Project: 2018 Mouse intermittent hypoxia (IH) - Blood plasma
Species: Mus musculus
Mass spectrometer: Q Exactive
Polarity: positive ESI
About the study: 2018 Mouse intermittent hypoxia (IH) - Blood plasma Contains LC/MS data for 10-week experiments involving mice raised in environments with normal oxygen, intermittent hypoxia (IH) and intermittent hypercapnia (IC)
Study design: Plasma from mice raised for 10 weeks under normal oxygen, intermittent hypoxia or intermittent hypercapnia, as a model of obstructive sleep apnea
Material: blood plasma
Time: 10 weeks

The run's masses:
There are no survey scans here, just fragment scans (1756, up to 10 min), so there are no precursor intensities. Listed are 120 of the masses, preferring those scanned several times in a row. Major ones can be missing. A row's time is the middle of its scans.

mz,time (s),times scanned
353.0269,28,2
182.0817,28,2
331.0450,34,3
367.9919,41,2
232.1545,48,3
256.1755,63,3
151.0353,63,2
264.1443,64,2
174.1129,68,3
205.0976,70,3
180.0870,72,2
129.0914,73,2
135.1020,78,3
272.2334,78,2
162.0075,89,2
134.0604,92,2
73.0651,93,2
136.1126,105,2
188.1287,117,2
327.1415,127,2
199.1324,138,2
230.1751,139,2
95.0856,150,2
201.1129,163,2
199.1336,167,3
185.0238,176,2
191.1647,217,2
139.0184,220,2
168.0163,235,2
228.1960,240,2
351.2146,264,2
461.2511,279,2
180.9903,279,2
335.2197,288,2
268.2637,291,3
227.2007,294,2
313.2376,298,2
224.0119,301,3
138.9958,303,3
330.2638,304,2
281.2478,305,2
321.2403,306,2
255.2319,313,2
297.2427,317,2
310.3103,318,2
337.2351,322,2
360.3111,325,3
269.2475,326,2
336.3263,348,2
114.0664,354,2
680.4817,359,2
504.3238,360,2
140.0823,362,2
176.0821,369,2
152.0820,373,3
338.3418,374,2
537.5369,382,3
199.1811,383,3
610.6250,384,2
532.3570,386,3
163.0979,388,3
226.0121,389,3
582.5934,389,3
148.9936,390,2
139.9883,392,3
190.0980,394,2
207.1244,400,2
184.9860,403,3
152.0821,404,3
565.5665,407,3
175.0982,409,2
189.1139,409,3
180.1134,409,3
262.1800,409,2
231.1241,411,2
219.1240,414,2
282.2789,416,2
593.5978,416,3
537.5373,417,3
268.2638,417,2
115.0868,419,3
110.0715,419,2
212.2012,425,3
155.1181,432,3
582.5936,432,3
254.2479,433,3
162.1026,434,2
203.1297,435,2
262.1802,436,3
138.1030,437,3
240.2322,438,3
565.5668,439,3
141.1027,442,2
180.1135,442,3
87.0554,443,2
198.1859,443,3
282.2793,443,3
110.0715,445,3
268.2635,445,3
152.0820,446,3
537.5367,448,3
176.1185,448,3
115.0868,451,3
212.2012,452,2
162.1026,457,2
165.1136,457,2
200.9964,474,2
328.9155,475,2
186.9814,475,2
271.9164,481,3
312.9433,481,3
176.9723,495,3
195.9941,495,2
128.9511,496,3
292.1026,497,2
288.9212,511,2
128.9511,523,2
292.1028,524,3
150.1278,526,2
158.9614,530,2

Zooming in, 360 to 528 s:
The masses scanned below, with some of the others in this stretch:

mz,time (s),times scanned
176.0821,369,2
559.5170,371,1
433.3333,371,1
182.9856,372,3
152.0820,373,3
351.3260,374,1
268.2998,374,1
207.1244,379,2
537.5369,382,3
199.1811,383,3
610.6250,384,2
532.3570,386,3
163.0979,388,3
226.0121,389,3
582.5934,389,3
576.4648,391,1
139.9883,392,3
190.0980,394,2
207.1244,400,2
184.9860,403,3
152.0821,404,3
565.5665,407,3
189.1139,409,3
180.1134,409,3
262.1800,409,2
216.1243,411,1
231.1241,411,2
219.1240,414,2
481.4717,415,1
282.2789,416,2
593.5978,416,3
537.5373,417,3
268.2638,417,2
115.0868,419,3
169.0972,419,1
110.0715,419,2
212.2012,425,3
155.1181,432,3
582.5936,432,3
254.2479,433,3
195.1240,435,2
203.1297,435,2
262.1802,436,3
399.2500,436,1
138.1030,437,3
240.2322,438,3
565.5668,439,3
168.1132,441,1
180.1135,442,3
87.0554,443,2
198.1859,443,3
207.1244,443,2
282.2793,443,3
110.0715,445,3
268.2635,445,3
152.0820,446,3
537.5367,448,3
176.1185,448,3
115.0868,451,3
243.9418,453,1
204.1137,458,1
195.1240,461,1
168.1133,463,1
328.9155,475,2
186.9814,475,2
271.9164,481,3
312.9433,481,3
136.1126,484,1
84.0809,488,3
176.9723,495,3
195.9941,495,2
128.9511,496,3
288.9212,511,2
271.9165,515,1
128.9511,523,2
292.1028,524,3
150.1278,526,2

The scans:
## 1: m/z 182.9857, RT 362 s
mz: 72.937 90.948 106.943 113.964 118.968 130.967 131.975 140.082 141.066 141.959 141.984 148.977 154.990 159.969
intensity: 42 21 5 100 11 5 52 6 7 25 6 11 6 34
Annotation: Reads as inorganic or metal-containing ion.

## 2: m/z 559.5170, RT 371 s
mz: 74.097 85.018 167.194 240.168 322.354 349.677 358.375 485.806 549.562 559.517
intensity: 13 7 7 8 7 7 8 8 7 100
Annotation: The ion is C34H68N2NaO2+. This ion alone may not settle the call.

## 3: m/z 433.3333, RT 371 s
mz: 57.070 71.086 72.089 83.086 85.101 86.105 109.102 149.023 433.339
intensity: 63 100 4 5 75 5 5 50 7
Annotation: Ion C27H45O4+, likely [M+H]+ of C27H44O4; structure open.
Structure candidates for C27H44O4 [M+H]+, most likely first:
- CC(C)CCCCCCCOC(=O)c1ccccc1C(=O)OCCCCCCC(C)C (14%)
- 2-O-decyl 1-O-nonyl benzene-1,2-dicarboxylate, CCCCCCCCCCOC(=O)c1ccccc1C(=O)OCCCCCCCCC (9%)
- other (77%)
Annotated peaks:
- m/z 57.070 C4H9+
- m/z 71.086 C5H11+
- m/z 83.086 C6H11+
- m/z 85.101 C6H13+
- m/z 109.102 C8H13+
- m/z 149.023 C8H5O3+

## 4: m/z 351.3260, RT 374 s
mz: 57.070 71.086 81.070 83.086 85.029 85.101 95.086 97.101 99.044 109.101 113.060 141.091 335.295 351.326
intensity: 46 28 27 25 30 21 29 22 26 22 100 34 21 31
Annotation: Tentative composition C23H43O2+.
Annotated peaks:
- m/z 57.070 C4H9+
- m/z 71.086 C5H11+
- m/z 81.070 C6H9+
- m/z 83.086 C6H11+
- m/z 85.029 C4H5O2+
- m/z 85.101 C6H13+
- m/z 95.086 C7H11+
- m/z 97.101 C7H13+
- m/z 99.044 C5H7O2+
- m/z 109.101 C8H13+
- m/z 113.060 C6H9O2+
- m/z 141.091 C8H13O2+
- m/z 335.295 C22H39O2+
- m/z 351.326 C23H43O2+ precursor

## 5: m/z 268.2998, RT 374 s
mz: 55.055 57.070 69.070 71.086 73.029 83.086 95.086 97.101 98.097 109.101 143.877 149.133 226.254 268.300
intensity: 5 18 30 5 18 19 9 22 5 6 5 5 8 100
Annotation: Ion C18H38N+, likely [M+H]+ of C18H37N; structure open. A better scan would help confirm this.
Structure candidates for C18H37N [M+H]+, most likely first:
- Oleylamine, CCCCCCCCC=CCCCCCCCCN (18%)
- other (82%)
Annotated peaks:
- m/z 55.055 C4H7+
- m/z 57.070 C4H9+
- m/z 69.070 C5H9+
- m/z 71.086 C5H11+
- m/z 83.086 C6H11+
- m/z 95.086 C7H11+
- m/z 97.101 C7H13+
- m/z 98.097 C6H12N+
- m/z 109.101 C8H13+
- m/z 226.254 C15H32N+
- m/z 268.300 C18H38N+ precursor

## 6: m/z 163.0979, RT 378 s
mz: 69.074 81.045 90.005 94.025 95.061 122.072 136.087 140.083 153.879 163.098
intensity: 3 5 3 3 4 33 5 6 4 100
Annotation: The ion is C8H11N4+.
Annotated peaks:
- m/z 81.045 C4H5N2+
- m/z 95.061 C5H7N2+
- m/z 122.072 C6H8N3+
- m/z 136.087 C7H10N3+
- m/z 163.098 C8H11N4+ precursor

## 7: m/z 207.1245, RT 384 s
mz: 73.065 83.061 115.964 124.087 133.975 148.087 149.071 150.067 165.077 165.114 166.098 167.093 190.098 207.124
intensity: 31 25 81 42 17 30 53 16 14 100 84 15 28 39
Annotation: Tentative composition C10H15N4O+. A better scan would help confirm this.
Annotated peaks:
- m/z 73.065 C4H9O+
- m/z 83.061 C4H7N2+
- m/z 124.087 C6H10N3+
- m/z 148.087 C8H10N3+
- m/z 149.071 C8H9N2O+
- m/z 150.067 C7H8N3O+
- m/z 165.077 C7H9N4O+
- m/z 165.114 C8H13N4+
- m/z 166.098 C8H12N3O+
- m/z 167.093 C7H11N4O+
- m/z 190.098 C10H12N3O+
- m/z 207.124 C10H15N4O+ precursor

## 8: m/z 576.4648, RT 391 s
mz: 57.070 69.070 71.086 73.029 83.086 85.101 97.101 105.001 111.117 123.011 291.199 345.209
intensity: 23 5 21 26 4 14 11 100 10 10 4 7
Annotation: Ion C32H66NO5S+, likely [M+NH4]+ of C32H62O5S; structure open.
Structure candidates for C32H62O5S [M+NH4]+, most likely first:
- CCCCCCCCCCCCCCOC(=O)CCS(=O)CCC(=O)OCCCCCCCCCCCC (in silico) (20%)
- other (80%)
Annotated peaks:
- m/z 57.070 C4H9+
- m/z 69.070 C5H9+
- m/z 71.086 C5H11+
- m/z 73.029 C3H5O2+
- m/z 83.086 C6H11+
- m/z 85.101 C6H13+
- m/z 97.101 C7H13+
- m/z 105.001 C3H5O2S+
- m/z 111.117 C8H15+
- m/z 123.011 C3H7O3S+
- m/z 291.199 C15H31O3S+

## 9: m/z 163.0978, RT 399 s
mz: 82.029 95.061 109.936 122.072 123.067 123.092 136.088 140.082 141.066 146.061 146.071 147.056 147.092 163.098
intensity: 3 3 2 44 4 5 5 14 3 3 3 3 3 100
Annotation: The ion is C8H11N4+.
Annotated peaks:
- m/z 95.061 C5H7N2+
- m/z 122.072 C6H8N3+
- m/z 123.067 C5H7N4+
- m/z 123.092 C7H11N2+
- m/z 136.088 C7H10N3+
- m/z 146.071 C8H8N3+
- m/z 163.098 C8H11N4+ precursor

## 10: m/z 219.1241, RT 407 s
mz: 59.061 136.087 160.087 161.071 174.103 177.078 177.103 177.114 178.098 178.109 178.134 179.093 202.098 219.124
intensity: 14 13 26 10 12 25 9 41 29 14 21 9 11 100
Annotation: The ion is C11H15N4O+.
Annotated peaks:
- m/z 59.061 C2H7N2+
- m/z 136.087 C7H10N3+
- m/z 160.087 C9H10N3+
- m/z 161.071 C9H9N2O+
- m/z 174.103 C10H12N3+
- m/z 177.078 C8H9N4O+
- m/z 177.103 C10H13N2O+
- m/z 178.098 C9H12N3O+
- m/z 178.109 C10H14N2O+•
- m/z 179.093 C8H11N4O+
- m/z 202.098 C11H12N3O+
- m/z 219.124 C11H15N4O+ precursor

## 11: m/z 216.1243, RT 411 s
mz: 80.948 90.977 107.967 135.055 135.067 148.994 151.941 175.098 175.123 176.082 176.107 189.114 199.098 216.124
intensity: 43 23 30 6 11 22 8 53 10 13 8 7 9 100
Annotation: Tentative composition C11H14N5+.

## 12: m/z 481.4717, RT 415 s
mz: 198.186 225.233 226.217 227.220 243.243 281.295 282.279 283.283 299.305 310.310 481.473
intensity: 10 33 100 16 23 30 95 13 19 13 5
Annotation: Ion C30H61N2O2+, likely [M+H]+ of C30H60N2O2; structure open.
Structure candidates for C30H60N2O2 [M+H]+, most likely first:
- CCCCCCCCCCCCCCCC(=O)NCCNC(=O)CCCCCCCCCCC (in silico) (18%)
- other (82%)
Annotated peaks:
- m/z 198.186 C12H24NO+
- m/z 225.233 C14H29N2+
- m/z 226.217 C14H28NO+
- m/z 243.243 C14H31N2O+
- m/z 281.295 C18H37N2+
- m/z 282.279 C18H36NO+
- m/z 299.305 C18H39N2O+
- m/z 310.310 C20H40NO+
- m/z 481.473 C30H61N2O2+ precursor

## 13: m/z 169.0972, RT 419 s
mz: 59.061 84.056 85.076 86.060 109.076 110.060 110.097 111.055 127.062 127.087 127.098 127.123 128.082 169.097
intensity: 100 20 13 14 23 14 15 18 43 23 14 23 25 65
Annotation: The ion is C8H13N2O2+.
Annotated peaks:
- m/z 59.061 C2H7N2+
- m/z 85.076 C4H9N2+
- m/z 86.060 C4H8NO+
- m/z 109.076 C6H9N2+
- m/z 110.060 C6H8NO+
- m/z 110.097 C7H12N+
- m/z 111.055 C5H7N2O+
- m/z 127.087 C6H11N2O+
- m/z 169.097 C8H13N2O2+ precursor

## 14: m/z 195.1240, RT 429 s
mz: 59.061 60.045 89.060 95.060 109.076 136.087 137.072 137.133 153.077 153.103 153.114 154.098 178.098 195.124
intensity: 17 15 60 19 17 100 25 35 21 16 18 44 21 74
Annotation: The ion is C9H15N4O+. This ion alone may not settle the call.
Annotated peaks:
- m/z 59.061 C2H7N2+
- m/z 60.045 C2H6NO+
- m/z 95.060 C5H7N2+
- m/z 109.076 C6H9N2+
- m/z 136.087 C7H10N3+
- m/z 137.072 C7H9N2O+
- m/z 153.077 C6H9N4O+
- m/z 153.103 C8H13N2O+
- m/z 153.114 C7H13N4+
- m/z 154.098 C7H12N3O+
- m/z 178.098 C9H12N3O+
- m/z 195.124 C9H15N4O+ precursor

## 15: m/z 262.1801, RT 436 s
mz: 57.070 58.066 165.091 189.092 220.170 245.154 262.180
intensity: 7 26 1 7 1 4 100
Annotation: The ion is C16H24NO2+.
Annotated peaks:
- m/z 57.070 C4H9+
- m/z 58.066 C3H8N+
- m/z 165.091 C10H13O2+
- m/z 189.092 C12H13O2+
- m/z 220.170 C14H22NO+
- m/z 245.154 C16H21O2+
- m/z 262.180 C16H24NO2+ precursor

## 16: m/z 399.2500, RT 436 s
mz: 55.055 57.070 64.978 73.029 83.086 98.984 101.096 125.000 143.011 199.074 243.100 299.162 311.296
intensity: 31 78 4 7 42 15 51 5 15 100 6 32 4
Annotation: Best structure, with high confidence: Tri(butoxyethyl)phosphate, CCCCOCCOP(=O)(OCCOCCCC)OCCOCCCC (C18H39O7P, [M+H]+). Likely class: Organic phosphoric acids and derivatives.
Structure candidates for C18H39O7P [M+H]+, most likely first:
- Tri(butoxyethyl)phosphate, CCCCOCCOP(=O)(OCCOCCCC)OCCOCCCC (97%)
- other (3%)
Annotated peaks:
- m/z 55.055 C4H7+
- m/z 57.070 C4H9+ (*CCCC)
- m/z 73.029 C3H5O2+
- m/z 83.086 C6H11+
- m/z 98.984 H4O4P+
- m/z 101.096 C6H13O+ (*CCOCCCC)
- m/z 125.000 C2H6O4P+
- m/z 143.011 C2H8O5P+
- m/z 199.074 C6H16O5P+
- m/z 243.100 C8H20O6P+
- m/z 299.162 C12H28O6P+ (*OP(=O)(OCCOCCCC)OCCOCCCC)

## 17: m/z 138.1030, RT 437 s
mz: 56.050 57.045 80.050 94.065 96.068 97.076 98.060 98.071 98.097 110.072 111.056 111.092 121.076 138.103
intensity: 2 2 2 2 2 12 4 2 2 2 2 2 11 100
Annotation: The ion is C7H12N3+.
Annotated peaks:
- m/z 56.050 C3H6N+
- m/z 57.045 C2H5N2+
- m/z 80.050 C5H6N+
- m/z 94.065 C6H8N+
- m/z 97.076 C5H9N2+
- m/z 98.071 C4H8N3+
- m/z 98.097 C6H12N+
- m/z 110.072 C5H8N3+
- m/z 111.092 C6H11N2+
- m/z 121.076 C7H9N2+
- m/z 138.103 C7H12N3+ precursor

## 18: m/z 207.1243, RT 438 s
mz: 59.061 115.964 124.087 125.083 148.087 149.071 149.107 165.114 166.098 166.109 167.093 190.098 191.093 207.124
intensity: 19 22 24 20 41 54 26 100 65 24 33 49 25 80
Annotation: The ion is C10H15N4O+.
Annotated peaks:
- m/z 59.061 C2H7N2+
- m/z 124.087 C6H10N3+
- m/z 125.083 C5H9N4+
- m/z 148.087 C8H10N3+
- m/z 149.071 C8H9N2O+
- m/z 149.107 C9H13N2+
- m/z 165.114 C8H13N4+
- m/z 166.098 C8H12N3O+
- m/z 167.093 C7H11N4O+
- m/z 190.098 C10H12N3O+
- m/z 191.093 C9H11N4O+
- m/z 207.124 C10H15N4O+ precursor

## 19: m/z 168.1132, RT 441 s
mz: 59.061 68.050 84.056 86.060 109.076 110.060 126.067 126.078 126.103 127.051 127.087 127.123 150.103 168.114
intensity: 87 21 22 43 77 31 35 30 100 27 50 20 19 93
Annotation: The ion is C8H14N3O+.
Annotated peaks:
- m/z 59.061 C2H7N2+
- m/z 68.050 C4H6N+
- m/z 84.056 C3H6N3+
- m/z 86.060 C4H8NO+
- m/z 109.076 C6H9N2+
- m/z 110.060 C6H8NO+
- m/z 126.067 C5H8N3O+
- m/z 126.103 C6H12N3+
- m/z 127.087 C6H11N2O+
- m/z 150.103 C8H12N3+
- m/z 168.114 C8H14N3O+ precursor

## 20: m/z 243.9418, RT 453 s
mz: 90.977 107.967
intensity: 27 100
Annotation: Reads as inorganic or metal-containing ion.

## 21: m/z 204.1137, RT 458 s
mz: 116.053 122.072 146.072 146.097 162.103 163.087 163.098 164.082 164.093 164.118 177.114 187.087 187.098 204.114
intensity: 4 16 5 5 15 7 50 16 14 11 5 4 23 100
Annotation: Tentative composition C11H14N3O+. This spectrum alone may not be enough to confirm it.

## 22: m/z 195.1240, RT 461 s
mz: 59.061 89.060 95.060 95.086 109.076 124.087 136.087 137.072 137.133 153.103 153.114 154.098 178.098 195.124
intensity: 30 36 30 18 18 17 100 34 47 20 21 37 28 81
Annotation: The ion is C9H15N4O+. This ion alone may not settle the call.
Annotated peaks:
- m/z 59.061 C2H7N2+
- m/z 95.060 C5H7N2+
- m/z 95.086 C7H11+
- m/z 109.076 C6H9N2+
- m/z 124.087 C6H10N3+
- m/z 136.087 C7H10N3+
- m/z 137.072 C7H9N2O+
- m/z 153.103 C8H13N2O+
- m/z 153.114 C7H13N4+
- m/z 154.098 C7H12N3O+
- m/z 178.098 C9H12N3O+
- m/z 195.124 C9H15N4O+ precursor

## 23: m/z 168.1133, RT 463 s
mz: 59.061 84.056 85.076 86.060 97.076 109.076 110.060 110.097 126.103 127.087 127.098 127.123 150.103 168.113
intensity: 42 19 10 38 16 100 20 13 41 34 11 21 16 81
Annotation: The ion is C8H14N3O+.
Annotated peaks:
- m/z 59.061 C2H7N2+
- m/z 84.056 C3H6N3+
- m/z 85.076 C4H9N2+
- m/z 86.060 C4H8NO+
- m/z 97.076 C5H9N2+
- m/z 109.076 C6H9N2+
- m/z 110.060 C6H8NO+
- m/z 110.097 C7H12N+
- m/z 126.103 C6H12N3+
- m/z 127.087 C6H11N2O+
- m/z 150.103 C8H12N3+
- m/z 168.113 C8H14N3O+ precursor

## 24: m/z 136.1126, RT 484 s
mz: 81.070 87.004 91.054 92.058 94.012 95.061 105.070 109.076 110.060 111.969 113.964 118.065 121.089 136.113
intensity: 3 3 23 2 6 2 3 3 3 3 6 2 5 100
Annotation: Tentative composition C9H14N+.
Annotated peaks:
- m/z 81.070 C6H9+
- m/z 91.054 C7H7+
- m/z 105.070 C8H9+
- m/z 121.089 C8H11N+•
- m/z 136.113 C9H14N+ precursor

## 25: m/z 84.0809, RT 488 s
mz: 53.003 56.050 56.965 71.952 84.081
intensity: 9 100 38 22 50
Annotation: The ion is C5H10N+.
Structure candidates for C5H11NO [M+H-H2O]+, most likely first:
- N-Butylformamide, CCCCNC=O (9%)
- Pentanamide, CCCCC(N)=O (5%)
- N-Isobutylformamide, CC(C)CNC=O (3%)
- Diethylformamide, CCN(C=O)CC (3%)
- other (80%)
Annotated peaks:
- m/z 56.050 C3H6N+
- m/z 84.081 C5H10N+ precursor

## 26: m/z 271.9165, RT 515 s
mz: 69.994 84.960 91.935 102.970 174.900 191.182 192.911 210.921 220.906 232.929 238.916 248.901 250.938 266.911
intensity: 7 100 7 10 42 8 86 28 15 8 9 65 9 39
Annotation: Reads as inorganic or metal-containing ion.

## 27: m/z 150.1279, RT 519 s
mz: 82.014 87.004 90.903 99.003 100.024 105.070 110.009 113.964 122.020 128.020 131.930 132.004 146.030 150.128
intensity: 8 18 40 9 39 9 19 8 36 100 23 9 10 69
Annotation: Tentative composition C10H16N+. This spectrum alone may not be enough to confirm it. Much of the strong signal is not assigned to this ion.

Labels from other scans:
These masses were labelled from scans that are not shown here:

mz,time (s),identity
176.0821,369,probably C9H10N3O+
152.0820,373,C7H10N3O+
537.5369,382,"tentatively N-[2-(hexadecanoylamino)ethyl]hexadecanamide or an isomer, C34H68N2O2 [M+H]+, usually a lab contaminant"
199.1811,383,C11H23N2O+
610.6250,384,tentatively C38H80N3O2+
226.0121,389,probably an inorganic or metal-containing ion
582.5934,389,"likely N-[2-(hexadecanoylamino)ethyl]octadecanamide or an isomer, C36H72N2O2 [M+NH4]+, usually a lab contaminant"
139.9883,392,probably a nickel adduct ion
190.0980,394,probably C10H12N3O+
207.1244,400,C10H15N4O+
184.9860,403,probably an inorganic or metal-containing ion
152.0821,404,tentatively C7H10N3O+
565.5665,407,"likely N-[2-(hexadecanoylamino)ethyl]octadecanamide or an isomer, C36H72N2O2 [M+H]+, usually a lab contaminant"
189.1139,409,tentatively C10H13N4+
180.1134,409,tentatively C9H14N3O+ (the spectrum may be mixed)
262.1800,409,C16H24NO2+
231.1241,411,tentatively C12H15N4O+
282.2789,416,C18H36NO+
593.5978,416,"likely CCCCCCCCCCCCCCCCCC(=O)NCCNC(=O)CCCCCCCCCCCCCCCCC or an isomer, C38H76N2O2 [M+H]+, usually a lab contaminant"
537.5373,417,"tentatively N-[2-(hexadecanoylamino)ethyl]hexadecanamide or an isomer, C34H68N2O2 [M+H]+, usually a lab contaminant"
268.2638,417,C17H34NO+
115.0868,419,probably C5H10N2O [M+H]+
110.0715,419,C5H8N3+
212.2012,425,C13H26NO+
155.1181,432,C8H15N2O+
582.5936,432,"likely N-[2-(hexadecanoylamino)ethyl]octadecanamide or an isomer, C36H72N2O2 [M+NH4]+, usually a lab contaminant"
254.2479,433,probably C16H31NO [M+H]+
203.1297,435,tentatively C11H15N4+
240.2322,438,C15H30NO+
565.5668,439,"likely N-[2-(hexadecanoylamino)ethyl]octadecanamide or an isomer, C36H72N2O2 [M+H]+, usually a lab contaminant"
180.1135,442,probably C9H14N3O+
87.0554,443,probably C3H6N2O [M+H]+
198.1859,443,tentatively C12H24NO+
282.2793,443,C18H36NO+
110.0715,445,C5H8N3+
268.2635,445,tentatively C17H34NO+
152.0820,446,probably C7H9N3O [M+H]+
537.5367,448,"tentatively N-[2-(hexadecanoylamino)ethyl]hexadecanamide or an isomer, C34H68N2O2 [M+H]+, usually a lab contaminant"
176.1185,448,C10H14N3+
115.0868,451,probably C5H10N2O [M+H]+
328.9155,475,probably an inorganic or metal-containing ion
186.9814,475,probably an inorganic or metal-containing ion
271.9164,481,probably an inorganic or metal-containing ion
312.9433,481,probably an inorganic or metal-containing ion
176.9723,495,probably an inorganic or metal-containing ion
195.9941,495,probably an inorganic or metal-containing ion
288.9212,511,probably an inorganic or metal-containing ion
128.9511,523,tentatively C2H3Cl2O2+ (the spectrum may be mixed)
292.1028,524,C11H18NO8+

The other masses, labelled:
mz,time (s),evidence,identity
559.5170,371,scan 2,probably C34H68N2NaO2+
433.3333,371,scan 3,probably C27H44O4 [M+H]+
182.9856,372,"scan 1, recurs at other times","probably an inorganic or metal-containing ion (perhaps background, or a peak's tail)"
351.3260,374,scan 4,tentatively C23H43O2+
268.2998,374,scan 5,probably C18H37N [M+H]+
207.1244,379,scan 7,tentatively C10H15N4O+
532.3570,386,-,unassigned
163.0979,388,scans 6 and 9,C8H11N4+
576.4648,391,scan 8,probably C32H62O5S [M+NH4]+
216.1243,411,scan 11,tentatively C11H14N5+
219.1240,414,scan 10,C11H15N4O+
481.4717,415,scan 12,probably C30H60N2O2 [M+H]+
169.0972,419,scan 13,C8H13N2O2+
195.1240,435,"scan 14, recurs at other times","probably C9H15N4O+ (perhaps background, or a peak's tail)"
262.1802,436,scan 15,C16H24NO2+
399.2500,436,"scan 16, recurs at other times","Tri(butoxyethyl)phosphate, C18H39O7P [M+H]+, usually a lab contaminant (perhaps background, or a peak's tail)"
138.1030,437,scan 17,C7H12N3+
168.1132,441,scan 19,C8H14N3O+
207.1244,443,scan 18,C10H15N4O+
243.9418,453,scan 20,probably an inorganic or metal-containing ion
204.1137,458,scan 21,tentatively C11H14N3O+
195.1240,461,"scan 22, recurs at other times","probably C9H15N4O+ (perhaps background, or a peak's tail)"
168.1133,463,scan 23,C8H14N3O+
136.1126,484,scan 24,tentatively C9H14N+
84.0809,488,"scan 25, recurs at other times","C5H10N+ (perhaps background, or a peak's tail)"
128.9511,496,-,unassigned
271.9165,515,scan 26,probably an inorganic or metal-containing ion
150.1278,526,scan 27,tentatively C10H16N+ (the spectrum may be mixed)